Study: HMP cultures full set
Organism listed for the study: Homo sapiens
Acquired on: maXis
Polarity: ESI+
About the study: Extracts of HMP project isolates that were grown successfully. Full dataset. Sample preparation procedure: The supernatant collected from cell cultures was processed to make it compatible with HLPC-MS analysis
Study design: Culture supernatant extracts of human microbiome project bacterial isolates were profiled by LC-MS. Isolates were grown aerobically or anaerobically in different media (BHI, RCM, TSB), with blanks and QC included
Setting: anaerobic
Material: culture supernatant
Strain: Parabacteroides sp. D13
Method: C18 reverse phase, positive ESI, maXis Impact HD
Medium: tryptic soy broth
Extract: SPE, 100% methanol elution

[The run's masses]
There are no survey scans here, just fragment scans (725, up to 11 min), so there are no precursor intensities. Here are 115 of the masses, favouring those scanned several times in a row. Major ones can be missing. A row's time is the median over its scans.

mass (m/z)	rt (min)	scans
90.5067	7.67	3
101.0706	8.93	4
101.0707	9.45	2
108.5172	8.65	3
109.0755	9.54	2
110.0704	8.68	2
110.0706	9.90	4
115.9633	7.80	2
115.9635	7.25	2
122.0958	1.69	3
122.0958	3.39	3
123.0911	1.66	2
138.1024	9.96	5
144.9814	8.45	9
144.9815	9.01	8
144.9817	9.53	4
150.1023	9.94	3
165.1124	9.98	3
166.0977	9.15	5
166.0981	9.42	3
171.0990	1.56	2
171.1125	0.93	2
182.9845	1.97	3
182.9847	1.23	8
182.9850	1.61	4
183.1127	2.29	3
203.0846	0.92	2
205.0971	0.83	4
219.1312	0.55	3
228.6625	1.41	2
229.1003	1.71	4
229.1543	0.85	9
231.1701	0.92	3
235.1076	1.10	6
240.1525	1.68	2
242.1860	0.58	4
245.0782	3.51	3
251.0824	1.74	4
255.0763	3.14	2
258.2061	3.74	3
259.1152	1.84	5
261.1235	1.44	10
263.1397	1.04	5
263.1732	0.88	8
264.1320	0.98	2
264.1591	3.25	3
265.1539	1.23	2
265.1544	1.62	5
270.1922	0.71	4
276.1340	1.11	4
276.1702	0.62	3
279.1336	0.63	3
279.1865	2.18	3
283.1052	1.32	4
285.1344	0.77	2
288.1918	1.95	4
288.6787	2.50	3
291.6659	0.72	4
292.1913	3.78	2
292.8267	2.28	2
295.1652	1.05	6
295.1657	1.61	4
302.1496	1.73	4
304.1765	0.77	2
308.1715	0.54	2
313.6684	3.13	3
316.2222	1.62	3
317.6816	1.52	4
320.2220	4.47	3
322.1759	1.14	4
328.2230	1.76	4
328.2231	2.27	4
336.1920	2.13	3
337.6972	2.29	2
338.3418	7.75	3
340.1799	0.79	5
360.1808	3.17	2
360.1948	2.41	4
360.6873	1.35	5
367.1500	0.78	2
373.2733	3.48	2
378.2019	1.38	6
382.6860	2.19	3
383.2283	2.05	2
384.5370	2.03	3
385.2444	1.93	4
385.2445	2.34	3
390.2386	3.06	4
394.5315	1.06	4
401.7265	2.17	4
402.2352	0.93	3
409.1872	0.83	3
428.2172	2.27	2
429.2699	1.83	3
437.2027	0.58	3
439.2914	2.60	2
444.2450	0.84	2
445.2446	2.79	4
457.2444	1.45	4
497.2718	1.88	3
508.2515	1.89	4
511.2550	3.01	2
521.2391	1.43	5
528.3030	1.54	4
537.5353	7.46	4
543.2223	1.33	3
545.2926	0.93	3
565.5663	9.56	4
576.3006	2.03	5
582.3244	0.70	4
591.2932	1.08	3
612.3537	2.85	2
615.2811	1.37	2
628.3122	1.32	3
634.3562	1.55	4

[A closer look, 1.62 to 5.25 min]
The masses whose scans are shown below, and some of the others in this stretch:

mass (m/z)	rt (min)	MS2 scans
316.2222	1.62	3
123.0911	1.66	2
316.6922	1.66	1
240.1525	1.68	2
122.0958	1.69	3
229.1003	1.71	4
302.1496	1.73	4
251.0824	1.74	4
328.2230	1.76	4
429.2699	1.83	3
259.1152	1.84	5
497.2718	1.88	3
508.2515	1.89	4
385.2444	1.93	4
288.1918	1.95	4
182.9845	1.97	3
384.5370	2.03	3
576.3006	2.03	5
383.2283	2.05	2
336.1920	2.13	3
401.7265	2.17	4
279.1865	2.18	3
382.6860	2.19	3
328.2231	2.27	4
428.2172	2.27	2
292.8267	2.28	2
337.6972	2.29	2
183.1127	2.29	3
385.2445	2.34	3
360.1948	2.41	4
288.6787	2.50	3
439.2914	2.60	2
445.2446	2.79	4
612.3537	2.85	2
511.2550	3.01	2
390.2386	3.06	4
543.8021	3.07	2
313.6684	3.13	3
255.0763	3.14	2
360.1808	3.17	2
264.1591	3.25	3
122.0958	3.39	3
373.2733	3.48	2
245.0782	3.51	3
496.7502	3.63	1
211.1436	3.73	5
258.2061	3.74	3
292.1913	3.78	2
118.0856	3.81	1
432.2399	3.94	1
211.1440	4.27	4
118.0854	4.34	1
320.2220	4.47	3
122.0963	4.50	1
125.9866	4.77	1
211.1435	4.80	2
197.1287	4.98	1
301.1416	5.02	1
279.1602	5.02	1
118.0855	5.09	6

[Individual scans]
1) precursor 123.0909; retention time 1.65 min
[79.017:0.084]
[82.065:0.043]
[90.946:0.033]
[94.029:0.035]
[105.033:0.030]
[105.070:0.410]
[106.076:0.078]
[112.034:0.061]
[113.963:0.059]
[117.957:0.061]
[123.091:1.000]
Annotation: Ion C7H11N2+, likely [M+H]+ of C7H10N2; structure open.

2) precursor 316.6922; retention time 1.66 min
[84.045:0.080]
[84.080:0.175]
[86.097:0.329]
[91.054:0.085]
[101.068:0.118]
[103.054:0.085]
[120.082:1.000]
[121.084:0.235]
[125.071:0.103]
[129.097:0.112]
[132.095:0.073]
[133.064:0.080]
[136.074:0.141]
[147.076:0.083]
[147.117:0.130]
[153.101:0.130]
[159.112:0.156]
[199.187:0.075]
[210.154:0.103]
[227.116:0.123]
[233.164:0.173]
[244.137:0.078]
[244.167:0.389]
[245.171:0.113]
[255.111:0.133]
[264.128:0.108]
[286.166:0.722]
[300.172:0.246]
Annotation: Fragments with one fitting formula: 103.054 C8H7+, 91.054 C7H7+, 86.097 C5H12N+, 84.080 C5H10N+. Formula: undetermined. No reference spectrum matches.

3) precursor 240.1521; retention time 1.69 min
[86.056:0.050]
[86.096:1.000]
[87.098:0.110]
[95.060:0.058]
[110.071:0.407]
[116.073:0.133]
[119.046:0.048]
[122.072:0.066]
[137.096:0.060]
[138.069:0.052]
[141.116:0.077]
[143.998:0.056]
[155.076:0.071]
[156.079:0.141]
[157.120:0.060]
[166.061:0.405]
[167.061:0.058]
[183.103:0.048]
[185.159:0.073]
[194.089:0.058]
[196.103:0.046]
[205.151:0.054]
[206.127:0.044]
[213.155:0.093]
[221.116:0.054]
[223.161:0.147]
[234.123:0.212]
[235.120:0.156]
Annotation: Fragments with one fitting formula: 95.060 C5H7N2+, 86.096 C5H12N+. Formula: undetermined. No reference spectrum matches.

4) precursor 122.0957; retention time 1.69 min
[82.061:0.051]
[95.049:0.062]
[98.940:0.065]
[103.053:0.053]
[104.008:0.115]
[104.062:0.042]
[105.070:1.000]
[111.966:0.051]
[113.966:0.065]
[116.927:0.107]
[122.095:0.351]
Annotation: Ion formula C8H12N+; adduct and structure open. A better scan would help confirm this.
Peak formulas, by exact mass:
- 105.070 C8H9+
- 122.095 C8H12N+ precursor

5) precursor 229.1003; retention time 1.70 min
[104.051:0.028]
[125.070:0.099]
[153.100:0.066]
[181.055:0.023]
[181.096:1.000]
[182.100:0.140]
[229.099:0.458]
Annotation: Tentatively cyclo(methionylpropyl), CSCCC1NC(=O)C2CCCN2C1=O or a related isomer (C10H16N2O2S, [M+H]+).
Peak formulas, by exact mass:
- 125.070 C6H9N2O+
- 181.096 C9H13N2O2+
- 229.099 C10H17N2O2S+ precursor

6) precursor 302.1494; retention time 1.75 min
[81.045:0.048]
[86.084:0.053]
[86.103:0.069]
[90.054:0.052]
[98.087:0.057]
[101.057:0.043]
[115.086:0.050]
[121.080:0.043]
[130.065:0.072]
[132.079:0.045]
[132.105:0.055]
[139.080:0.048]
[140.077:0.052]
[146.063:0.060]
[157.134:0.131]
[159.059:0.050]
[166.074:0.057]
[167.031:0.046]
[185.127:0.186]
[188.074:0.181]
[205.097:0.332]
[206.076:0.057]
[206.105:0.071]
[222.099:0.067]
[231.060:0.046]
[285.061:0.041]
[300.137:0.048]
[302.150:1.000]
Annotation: Tentatively prolyltryptophan, O=C(O)C(Cc1c[nH]c2ccccc12)NC(=O)C1CCCN1 or a related isomer (C16H19N3O3, [M+H]+).

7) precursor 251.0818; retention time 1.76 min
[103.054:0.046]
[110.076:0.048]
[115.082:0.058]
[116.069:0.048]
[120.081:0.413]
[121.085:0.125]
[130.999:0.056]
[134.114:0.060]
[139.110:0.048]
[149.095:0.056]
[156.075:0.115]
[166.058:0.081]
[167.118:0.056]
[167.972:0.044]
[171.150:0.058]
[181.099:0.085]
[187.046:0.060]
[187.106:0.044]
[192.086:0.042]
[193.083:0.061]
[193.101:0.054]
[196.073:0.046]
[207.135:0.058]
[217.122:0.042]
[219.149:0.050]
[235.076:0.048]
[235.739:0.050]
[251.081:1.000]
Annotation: Elutes with scan 5, and together they fit one molecule, C10H16N2O2S, as [M+H]+ there and [M+Na]+ here. The ion is then C10H16N2NaO2S+.

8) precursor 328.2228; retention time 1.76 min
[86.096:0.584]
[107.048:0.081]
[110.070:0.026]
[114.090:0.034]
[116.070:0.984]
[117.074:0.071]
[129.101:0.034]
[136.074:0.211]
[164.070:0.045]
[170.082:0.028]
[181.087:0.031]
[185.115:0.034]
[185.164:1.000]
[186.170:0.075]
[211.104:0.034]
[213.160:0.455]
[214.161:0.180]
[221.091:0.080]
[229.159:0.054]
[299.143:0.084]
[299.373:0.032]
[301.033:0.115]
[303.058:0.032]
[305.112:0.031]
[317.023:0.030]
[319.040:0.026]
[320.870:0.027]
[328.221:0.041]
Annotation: Ion C16H30N3O4+, likely [M+H]+ of C16H29N3O4; structure open. Class: Carboxylic acids and derivatives.
Possible structures for C16H29N3O4 [M+H]+ (probability):
- Val-Leu-Pro, CC(C)CC(NC(=O)C(N)C(C)C)C(=O)N1CCCC1C(=O)O, p=17%
- Val-Ile-Pro, CCC(C)C(NC(=O)C(N)C(C)C)C(=O)N1CCCC1C(=O)O, p=11%
- Ile-Val-Pro, CCC(C)C(N)C(=O)NC(C(=O)N1CCCC1C(=O)O)C(C)C, p=9%
- Leu-Val-Pro, CC(C)CC(N)C(=O)NC(C(=O)N1CCCC1C(=O)O)C(C)C, p=7%
- other, p=56%
Peak formulas, by exact mass:
- 86.096 C5H12N+
- 107.048 C7H7O+
- 116.070 C5H10NO2+
- 136.074 C8H10NO+
- 164.070 C9H10NO2+
- 185.164 C10H21N2O+
- 213.160 C11H21N2O2+
- 328.221 C16H30N3O4+ precursor

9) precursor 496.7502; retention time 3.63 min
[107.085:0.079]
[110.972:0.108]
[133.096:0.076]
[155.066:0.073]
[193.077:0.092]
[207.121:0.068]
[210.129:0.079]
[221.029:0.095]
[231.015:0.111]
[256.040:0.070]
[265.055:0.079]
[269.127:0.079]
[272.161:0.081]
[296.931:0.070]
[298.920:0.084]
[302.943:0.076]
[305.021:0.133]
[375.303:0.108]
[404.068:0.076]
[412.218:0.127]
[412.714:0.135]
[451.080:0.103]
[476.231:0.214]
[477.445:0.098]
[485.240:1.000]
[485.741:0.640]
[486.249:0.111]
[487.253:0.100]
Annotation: Fragments with one fitting formula: 133.096 C5H13N2O2+, 107.085 C8H11+. Formula: undetermined. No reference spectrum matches.

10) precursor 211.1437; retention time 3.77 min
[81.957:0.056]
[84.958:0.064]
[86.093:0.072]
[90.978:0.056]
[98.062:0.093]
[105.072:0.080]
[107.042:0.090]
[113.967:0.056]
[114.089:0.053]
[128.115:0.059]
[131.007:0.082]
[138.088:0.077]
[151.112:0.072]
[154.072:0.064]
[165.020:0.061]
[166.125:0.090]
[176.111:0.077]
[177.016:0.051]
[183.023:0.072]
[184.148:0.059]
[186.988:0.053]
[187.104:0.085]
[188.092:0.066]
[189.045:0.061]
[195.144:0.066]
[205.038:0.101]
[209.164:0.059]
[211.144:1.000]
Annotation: Ion formula probably C11H19N2O2+.

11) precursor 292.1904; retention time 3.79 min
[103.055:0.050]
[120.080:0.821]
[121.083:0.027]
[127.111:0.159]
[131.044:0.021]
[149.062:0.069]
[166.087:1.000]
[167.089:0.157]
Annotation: [M+H]+ of C17H25NO3; best candidate, uncertain: Phe-C8:0, CCCCCCCC(=O)NC(Cc1ccccc1)C(=O)O. Class: Carboxylic acids and derivatives.
Possible structures for C17H25NO3 [M+H]+ (probability):
- Phe-C8:0, CCCCCCCC(=O)NC(Cc1ccccc1)C(=O)O, p=70%
- other, p=30%
Peak formulas, by exact mass:
- 120.080 C8H10N+
- 127.111 C8H15O+
- 166.087 C9H12NO2+

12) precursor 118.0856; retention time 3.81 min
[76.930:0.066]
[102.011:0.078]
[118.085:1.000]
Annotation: Ion formula probably C5H12NO2+. A better scan would help confirm this.

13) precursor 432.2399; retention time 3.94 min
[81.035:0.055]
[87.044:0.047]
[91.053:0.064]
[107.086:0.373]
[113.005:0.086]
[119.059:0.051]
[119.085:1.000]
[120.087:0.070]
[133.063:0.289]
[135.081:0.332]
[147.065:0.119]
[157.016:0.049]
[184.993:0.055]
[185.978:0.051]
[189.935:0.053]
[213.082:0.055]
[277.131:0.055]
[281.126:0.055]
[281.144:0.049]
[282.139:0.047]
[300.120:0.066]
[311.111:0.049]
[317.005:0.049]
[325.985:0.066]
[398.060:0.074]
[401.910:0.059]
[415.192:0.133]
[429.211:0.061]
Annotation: Ion formula probably C24H34NO6+.
Peak formulas, by exact mass:
- 87.044 C4H7O2+
- 91.053 C7H7+
- 107.086 C8H11+
- 119.085 C9H11+
- 135.081 C9H11O+
- 147.065 C6H11O4+
- 300.120 C17H18NO4+

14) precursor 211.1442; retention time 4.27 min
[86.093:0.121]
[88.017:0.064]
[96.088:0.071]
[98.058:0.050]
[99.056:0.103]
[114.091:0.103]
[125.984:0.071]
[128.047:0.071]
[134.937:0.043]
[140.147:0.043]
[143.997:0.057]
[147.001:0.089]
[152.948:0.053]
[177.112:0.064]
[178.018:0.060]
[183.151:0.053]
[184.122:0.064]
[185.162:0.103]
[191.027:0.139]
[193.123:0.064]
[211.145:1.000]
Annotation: Ion formula probably C11H19N2O2+.

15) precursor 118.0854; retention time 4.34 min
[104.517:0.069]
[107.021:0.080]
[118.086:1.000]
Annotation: Ion formula probably C5H12NO2+. A better scan would help confirm this.

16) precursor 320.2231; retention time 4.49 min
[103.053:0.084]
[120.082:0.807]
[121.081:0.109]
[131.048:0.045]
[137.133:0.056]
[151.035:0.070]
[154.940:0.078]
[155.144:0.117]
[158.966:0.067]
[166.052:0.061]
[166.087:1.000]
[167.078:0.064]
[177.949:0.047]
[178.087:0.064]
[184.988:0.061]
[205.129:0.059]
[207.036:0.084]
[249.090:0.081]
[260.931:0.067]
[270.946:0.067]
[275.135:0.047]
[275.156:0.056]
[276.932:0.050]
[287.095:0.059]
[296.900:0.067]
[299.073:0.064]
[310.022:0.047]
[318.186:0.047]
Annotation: Tentatively Phe-C10:0, CCCCCCCCCC(=O)NC(Cc1ccccc1)C(=O)O or a related isomer (C19H29NO3, [M+H]+). A better scan would help confirm this.
Possible structures for C19H29NO3 [M+H]+ (probability):
- Phe-C10:0, CCCCCCCCCC(=O)NC(Cc1ccccc1)C(=O)O, p=13%
- other, p=87%
Peak formulas, by exact mass:
- 103.053 C8H7+
- 131.048 C9H7O+
- 137.133 C10H17+
- 155.144 C10H19O+
- 166.087 C9H12NO2+
- 178.087 C10H12NO2+

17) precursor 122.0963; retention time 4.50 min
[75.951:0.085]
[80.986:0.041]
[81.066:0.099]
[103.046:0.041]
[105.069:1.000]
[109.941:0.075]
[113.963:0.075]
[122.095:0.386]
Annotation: Ion formula C8H12N+; adduct and structure open. A better scan would help confirm this.
Peak formulas, by exact mass:
- 105.069 C8H9+
- 122.095 C8H12N+ precursor

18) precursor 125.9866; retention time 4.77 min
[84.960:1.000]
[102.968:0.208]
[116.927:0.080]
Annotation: Reads as calcium adduct ion (CaC3H4NO2+). A better scan would help confirm this.

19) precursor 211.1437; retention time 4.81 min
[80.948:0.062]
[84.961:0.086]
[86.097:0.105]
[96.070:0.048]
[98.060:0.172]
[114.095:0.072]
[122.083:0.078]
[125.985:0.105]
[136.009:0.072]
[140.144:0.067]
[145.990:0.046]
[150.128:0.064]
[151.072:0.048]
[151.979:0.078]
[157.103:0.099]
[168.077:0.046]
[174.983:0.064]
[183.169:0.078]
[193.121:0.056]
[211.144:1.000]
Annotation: Ion C11H19N2O2+, likely [M+H]+ of C11H18N2O2; structure open.

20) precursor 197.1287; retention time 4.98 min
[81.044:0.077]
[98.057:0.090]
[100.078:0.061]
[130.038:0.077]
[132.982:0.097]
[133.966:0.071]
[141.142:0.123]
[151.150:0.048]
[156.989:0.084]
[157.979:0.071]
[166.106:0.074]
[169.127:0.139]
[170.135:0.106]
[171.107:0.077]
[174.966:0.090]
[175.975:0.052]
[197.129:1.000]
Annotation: Ion formula probably C10H17N2O2+. A better scan would help confirm this.

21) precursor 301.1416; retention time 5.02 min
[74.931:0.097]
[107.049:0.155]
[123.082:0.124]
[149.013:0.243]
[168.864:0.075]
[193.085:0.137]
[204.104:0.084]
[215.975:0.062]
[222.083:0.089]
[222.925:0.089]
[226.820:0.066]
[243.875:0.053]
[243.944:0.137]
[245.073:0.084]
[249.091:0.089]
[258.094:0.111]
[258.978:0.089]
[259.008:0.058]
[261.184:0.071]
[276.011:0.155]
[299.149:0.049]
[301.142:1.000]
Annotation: Ion formula probably C16H22NaO4+. A better scan would help confirm this.

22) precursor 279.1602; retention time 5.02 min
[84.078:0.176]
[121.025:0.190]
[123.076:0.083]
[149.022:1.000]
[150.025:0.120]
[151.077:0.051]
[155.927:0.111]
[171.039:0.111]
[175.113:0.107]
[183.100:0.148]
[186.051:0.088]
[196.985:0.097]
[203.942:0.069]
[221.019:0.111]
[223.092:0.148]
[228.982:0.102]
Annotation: Ion C16H23O4+, likely [M+H]+ of C16H22O4; structure open.

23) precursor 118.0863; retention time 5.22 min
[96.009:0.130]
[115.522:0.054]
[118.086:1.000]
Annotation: Ion formula probably C5H12NO2+. A better scan would help confirm this.

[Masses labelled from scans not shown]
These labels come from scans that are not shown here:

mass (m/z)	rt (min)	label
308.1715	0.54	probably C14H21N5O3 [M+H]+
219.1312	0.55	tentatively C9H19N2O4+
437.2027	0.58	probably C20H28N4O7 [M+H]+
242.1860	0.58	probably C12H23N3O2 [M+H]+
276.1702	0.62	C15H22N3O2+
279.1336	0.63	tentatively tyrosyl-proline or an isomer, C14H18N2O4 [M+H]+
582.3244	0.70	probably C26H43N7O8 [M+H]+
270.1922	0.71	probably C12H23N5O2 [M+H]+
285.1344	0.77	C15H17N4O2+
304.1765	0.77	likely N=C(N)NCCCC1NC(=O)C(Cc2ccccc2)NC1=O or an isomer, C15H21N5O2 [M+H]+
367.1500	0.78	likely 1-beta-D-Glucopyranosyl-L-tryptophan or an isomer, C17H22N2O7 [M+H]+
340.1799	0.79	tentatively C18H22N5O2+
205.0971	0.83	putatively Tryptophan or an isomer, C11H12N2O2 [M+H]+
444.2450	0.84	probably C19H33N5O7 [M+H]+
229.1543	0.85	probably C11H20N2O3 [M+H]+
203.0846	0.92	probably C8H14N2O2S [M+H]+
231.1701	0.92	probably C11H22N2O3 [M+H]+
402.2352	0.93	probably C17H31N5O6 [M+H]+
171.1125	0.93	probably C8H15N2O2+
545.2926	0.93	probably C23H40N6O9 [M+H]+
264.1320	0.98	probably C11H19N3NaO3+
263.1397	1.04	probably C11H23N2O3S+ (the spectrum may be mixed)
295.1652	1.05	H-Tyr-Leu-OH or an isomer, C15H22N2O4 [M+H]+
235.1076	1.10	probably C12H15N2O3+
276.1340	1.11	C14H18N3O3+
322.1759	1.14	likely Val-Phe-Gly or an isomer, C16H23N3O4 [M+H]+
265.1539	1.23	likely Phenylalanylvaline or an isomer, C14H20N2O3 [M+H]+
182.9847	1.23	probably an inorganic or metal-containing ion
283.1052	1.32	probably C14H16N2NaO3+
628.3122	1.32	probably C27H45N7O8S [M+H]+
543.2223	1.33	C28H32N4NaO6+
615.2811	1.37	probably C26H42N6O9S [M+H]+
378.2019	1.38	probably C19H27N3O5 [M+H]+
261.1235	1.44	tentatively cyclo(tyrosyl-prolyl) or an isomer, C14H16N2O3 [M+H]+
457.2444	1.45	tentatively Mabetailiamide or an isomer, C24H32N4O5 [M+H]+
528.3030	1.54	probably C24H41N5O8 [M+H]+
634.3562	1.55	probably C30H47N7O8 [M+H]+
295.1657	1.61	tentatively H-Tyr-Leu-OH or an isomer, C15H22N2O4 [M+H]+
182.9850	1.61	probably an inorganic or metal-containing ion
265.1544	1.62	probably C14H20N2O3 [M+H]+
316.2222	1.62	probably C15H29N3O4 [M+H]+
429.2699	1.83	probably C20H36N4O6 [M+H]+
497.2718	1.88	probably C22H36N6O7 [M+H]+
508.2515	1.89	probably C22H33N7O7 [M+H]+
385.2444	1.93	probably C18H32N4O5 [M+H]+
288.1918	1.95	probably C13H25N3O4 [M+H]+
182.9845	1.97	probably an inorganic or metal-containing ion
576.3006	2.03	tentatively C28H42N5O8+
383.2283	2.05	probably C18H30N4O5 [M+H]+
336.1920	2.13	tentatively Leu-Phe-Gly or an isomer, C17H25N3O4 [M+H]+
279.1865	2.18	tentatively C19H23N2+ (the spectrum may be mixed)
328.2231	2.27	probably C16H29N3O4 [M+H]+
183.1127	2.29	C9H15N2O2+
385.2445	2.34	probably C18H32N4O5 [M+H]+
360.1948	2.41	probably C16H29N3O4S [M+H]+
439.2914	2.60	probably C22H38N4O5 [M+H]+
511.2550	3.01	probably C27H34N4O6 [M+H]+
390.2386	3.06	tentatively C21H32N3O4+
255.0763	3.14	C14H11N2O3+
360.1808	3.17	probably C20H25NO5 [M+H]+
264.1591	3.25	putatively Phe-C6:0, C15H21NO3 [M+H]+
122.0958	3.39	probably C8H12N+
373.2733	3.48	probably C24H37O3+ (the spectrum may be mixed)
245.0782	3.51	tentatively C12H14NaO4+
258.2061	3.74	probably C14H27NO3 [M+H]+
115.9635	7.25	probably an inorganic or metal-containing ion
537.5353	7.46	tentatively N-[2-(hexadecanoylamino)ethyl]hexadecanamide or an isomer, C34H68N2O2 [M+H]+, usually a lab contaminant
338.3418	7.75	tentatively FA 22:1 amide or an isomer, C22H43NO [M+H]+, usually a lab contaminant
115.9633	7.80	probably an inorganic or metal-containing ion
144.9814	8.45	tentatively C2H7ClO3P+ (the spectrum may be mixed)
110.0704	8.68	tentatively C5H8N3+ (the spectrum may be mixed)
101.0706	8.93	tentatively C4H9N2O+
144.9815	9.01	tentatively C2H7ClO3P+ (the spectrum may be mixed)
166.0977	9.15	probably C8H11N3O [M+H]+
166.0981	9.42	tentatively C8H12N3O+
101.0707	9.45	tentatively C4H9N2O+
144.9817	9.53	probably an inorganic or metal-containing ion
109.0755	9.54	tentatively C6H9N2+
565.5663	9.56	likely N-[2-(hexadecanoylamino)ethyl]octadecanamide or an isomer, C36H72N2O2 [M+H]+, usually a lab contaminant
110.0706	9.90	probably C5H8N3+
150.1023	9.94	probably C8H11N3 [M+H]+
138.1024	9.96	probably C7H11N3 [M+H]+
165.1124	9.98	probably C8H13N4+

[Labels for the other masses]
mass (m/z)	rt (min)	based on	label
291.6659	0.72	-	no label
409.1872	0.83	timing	probably [2M+H]+ of the molecule that gives 205.0971 (putatively Tryptophan or an isomer)
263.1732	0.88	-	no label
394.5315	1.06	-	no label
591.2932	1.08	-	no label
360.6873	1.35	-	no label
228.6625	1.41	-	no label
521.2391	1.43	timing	probably [2M+H]+ of the molecule that gives 261.1235 (tentatively cyclo(tyrosyl-prolyl) or an isomer)
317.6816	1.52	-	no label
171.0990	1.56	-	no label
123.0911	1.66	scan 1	probably C7H10N2 [M+H]+
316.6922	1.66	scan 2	no label
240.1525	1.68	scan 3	no label
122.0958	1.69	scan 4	probably C8H12N+
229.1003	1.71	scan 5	tentatively cyclo(methionylpropyl) or an isomer, C10H16N2O2S [M+H]+
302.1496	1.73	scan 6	tentatively prolyltryptophan or an isomer, C16H19N3O3 [M+H]+
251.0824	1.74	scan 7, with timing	probably [M+Na]+ of the molecule that gives 229.1003 (tentatively cyclo(methionylpropyl) or an isomer)
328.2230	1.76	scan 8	probably C16H29N3O4 [M+H]+
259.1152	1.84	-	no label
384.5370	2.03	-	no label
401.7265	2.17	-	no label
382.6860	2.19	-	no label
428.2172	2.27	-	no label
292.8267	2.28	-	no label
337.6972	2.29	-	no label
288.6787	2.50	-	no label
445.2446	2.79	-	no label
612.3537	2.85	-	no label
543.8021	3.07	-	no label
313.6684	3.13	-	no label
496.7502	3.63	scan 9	no label
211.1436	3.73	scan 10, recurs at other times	tentatively C11H19N2O2+ (perhaps background, or a peak's tail)
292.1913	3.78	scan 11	tentatively Phe-C8:0, C17H25NO3 [M+H]+
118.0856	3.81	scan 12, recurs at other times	tentatively C5H12NO2+ (perhaps background, or a peak's tail)
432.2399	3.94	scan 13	tentatively C24H34NO6+
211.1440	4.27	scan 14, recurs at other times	tentatively C11H19N2O2+ (perhaps background, or a peak's tail)
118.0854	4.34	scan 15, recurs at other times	tentatively C5H12NO2+ (perhaps background, or a peak's tail)
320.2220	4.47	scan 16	tentatively Phe-C10:0 or an isomer, C19H29NO3 [M+H]+
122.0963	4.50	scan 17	probably C8H12N+
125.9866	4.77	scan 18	probably a calcium adduct ion
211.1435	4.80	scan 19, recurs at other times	probably C11H18N2O2 [M+H]+ (perhaps background, or a peak's tail)
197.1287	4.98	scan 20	tentatively C10H17N2O2+
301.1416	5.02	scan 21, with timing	probably [M+Na]+ of the molecule that gives 279.1602 (C16H22O4)
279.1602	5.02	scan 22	probably C16H22O4 [M+H]+
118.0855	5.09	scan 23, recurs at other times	tentatively C5H12NO2+ (perhaps background, or a peak's tail)
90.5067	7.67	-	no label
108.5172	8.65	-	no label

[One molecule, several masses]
- At 0.83 min, 2 masses probably come from one molecule, putatively Tryptophan or an isomer (C11H12N2O2): 205.0971 [M+H]+ and 409.1872 [2M+H]+.
- At 1.44 min, 2 masses probably come from one molecule, tentatively cyclo(tyrosyl-prolyl) or an isomer (C14H16N2O3): 261.1235 [M+H]+ and 521.2391 [2M+H]+.
- At 1.71 min, 2 masses probably come from one molecule, tentatively cyclo(methionylpropyl) or an isomer (C10H16N2O2S): 229.1003 [M+H]+ and 251.0824 [M+Na]+.
- At 5.02 min, 2 masses probably come from one molecule, C16H22O4: 279.1602 [M+H]+ and 301.1416 [M+Na]+.